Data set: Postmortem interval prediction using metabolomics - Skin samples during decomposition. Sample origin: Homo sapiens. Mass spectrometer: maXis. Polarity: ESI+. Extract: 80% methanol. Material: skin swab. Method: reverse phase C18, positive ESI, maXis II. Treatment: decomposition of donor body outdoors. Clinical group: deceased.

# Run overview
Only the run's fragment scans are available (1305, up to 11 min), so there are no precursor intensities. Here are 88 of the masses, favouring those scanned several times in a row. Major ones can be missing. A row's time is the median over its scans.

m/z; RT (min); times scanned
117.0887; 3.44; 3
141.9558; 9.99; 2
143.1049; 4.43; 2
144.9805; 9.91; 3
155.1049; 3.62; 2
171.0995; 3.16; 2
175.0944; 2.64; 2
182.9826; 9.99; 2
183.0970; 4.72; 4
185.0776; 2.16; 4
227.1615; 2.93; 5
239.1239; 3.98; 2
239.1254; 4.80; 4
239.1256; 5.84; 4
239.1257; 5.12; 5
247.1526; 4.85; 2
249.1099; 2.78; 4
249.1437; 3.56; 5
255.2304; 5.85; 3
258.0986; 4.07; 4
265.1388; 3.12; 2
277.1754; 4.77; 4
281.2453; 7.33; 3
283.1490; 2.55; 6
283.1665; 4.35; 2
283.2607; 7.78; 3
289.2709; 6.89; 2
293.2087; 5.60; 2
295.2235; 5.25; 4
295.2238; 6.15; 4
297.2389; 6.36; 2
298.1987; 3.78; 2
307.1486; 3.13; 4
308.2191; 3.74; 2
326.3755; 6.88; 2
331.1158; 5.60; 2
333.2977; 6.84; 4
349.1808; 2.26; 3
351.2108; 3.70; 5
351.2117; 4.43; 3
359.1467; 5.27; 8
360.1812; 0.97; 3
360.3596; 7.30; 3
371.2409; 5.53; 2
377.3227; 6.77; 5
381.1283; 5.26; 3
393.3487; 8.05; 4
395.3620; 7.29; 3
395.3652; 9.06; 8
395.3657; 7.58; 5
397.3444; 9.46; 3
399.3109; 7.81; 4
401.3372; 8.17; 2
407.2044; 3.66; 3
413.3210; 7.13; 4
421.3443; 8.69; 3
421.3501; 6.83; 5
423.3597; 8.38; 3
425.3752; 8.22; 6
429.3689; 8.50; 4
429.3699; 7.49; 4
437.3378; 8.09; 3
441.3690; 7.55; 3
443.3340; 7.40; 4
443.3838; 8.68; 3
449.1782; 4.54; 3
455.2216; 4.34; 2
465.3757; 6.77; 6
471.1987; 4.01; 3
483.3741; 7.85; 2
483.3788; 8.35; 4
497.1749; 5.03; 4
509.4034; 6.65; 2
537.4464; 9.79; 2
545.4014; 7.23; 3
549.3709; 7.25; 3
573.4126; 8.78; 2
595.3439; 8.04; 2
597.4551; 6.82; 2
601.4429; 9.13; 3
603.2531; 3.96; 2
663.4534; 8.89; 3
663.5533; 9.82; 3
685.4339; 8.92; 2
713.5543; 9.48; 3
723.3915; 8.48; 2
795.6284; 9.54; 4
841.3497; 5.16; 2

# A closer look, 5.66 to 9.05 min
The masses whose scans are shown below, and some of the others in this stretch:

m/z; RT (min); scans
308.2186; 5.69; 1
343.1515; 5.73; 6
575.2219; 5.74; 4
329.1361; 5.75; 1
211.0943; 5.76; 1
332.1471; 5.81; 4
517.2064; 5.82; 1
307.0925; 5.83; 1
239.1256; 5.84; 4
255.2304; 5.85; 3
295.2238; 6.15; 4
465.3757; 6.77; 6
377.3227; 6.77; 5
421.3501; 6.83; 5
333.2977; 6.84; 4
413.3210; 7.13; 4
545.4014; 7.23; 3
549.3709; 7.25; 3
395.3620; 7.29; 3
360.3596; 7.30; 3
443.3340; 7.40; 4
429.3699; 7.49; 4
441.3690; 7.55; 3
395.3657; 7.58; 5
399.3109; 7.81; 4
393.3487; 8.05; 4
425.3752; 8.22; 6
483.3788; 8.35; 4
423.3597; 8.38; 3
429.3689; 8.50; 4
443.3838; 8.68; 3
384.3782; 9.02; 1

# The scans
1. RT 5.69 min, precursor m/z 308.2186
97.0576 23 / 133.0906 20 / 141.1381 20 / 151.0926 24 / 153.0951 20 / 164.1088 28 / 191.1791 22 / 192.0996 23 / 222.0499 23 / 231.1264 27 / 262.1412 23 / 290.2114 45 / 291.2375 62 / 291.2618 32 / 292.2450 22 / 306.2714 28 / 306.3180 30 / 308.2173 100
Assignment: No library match. No confident formula. Neutral losses: H2O to 290.2114. By mass alone: 141.1381 C8H17N2+.

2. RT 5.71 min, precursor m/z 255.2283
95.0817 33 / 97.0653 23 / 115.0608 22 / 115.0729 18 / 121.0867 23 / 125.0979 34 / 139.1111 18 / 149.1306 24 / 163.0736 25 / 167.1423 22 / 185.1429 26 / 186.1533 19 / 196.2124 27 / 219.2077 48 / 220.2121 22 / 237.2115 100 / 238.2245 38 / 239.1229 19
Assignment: Composition C16H31O2+; not identified further. A better scan would help confirm this. Much of the strong signal is not assigned to this ion.

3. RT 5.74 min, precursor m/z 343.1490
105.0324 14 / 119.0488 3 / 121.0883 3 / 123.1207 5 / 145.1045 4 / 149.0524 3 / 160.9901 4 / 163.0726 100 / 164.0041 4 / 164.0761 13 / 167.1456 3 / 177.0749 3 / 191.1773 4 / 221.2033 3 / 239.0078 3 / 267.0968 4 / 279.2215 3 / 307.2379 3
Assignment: Composition C20H23O5+; not identified further. A better scan would help confirm this. Much of the strong signal is not assigned to this ion.

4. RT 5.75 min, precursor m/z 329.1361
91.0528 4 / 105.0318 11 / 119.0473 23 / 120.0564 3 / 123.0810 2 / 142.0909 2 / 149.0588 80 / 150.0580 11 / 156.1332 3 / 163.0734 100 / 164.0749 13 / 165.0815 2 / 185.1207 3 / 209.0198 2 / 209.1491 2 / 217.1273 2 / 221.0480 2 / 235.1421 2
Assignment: Ion formula probably C19H21O5+. A better scan would help confirm this. Much of the strong signal is not assigned to this ion.

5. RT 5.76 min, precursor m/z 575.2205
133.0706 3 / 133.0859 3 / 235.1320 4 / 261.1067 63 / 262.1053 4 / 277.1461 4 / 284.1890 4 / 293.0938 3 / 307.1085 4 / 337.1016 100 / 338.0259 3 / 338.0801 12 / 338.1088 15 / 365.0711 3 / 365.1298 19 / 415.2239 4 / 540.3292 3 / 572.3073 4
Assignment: Ion formula probably C31H36NaO9+.
Assigned peaks:
  277.1461 = C16H21O4+
  337.1016 = C18H18NaO5+

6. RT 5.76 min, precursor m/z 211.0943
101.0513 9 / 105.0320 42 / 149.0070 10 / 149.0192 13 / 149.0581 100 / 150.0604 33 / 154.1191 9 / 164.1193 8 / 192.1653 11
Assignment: Likely 2-(2-Hydroxyethoxy)ethyl benzoate, O=C(OCCOCCO)c1ccccc1 (C11H14O4, [M+H]+). Likely class: Benzene and substituted derivatives. A better scan would help confirm this.
Assigned peaks:
  105.0320 = C7H5O+ benzoyl
  149.0581 = C9H9O2+ (loss of C2H6O2)
Chance of each structure for C11H14O4 [M+H]+:
  2-(2-Hydroxyethoxy)ethyl benzoate, O=C(OCCOCCO)c1ccccc1: 73%
  something else: 27%

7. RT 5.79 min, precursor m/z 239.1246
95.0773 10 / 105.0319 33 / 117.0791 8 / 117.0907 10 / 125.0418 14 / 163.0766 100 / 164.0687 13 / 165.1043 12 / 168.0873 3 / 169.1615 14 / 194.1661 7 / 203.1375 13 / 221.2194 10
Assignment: Ion C13H19O4+, likely [M+H]+ of C13H18O4; structure open. Likely class: Benzene and substituted derivatives. A better scan would help confirm this.
Assigned peaks:
  105.0319 = C7H5O+
  117.0907 = C6H13O2+
  163.0766 = C10H11O2+ (loss of C3H8O2)

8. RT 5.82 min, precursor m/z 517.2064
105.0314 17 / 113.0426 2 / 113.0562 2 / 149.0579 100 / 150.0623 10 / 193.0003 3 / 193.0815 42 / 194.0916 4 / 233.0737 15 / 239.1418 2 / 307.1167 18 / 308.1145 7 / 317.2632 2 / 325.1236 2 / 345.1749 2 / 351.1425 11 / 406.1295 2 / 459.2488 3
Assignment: Ion formula probably C27H33O10+. Another ion of the same compound would help confirm this. Much of the strong signal is not assigned to this ion.

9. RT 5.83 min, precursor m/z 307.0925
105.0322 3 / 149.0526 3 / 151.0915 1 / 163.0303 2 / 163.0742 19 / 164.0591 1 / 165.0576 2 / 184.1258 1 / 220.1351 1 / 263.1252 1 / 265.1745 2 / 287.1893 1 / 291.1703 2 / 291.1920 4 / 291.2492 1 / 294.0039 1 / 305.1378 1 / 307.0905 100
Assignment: Ion formula probably C17H16NaO4+. A better scan would help confirm this.

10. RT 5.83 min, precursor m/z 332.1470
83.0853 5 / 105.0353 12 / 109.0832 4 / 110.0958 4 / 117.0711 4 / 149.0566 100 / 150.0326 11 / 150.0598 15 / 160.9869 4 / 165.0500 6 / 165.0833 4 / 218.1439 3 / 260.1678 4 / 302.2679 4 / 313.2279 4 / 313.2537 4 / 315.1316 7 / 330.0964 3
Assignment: Ion formula probably C18H22NO5+. Much of the strong signal is not assigned to this ion.

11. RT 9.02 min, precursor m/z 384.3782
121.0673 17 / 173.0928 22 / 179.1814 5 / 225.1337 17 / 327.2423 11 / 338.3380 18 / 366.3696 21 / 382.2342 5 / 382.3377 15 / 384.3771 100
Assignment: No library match. No confident formula. Neutral losses: H2O to 366.3696, C2H6O to 338.3380.

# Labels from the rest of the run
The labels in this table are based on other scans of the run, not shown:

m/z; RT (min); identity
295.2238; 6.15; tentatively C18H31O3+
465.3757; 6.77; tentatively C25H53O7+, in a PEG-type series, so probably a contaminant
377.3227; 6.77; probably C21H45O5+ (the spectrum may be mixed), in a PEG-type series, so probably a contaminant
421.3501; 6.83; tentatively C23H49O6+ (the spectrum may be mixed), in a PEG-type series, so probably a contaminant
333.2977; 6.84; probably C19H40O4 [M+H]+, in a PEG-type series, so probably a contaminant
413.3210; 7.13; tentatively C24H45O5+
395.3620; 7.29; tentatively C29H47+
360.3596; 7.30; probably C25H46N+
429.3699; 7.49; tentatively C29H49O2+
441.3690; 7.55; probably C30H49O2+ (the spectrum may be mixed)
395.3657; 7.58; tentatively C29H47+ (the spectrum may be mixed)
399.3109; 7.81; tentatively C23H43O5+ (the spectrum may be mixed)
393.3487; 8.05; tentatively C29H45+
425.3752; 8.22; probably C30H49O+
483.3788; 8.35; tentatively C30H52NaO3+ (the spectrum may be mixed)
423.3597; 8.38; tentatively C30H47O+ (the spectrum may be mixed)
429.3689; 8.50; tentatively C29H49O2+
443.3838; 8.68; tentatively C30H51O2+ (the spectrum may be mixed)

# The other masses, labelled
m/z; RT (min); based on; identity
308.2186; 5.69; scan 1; unassigned
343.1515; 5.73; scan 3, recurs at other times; probably C20H23O5+ (the spectrum may be mixed) (perhaps background, or a peak's tail)
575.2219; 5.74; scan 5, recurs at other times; tentatively C31H36NaO9+ (perhaps background, or a peak's tail)
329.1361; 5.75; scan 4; tentatively C19H21O5+ (the spectrum may be mixed)
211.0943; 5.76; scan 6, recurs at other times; likely 2-(2-Hydroxyethoxy)ethyl benzoate, C11H14O4 [M+H]+, usually a lab contaminant (perhaps background, or a peak's tail)
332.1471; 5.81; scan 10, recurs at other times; tentatively C18H22NO5+ (the spectrum may be mixed) (perhaps background, or a peak's tail)
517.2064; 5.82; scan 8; tentatively C27H33O10+ (the spectrum may be mixed)
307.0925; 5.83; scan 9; tentatively C17H16NaO4+
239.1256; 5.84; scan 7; probably C13H18O4 [M+H]+
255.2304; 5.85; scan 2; probably C16H31O2+ (the spectrum may be mixed)
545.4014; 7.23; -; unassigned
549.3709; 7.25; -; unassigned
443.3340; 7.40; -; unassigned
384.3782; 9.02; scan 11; unassigned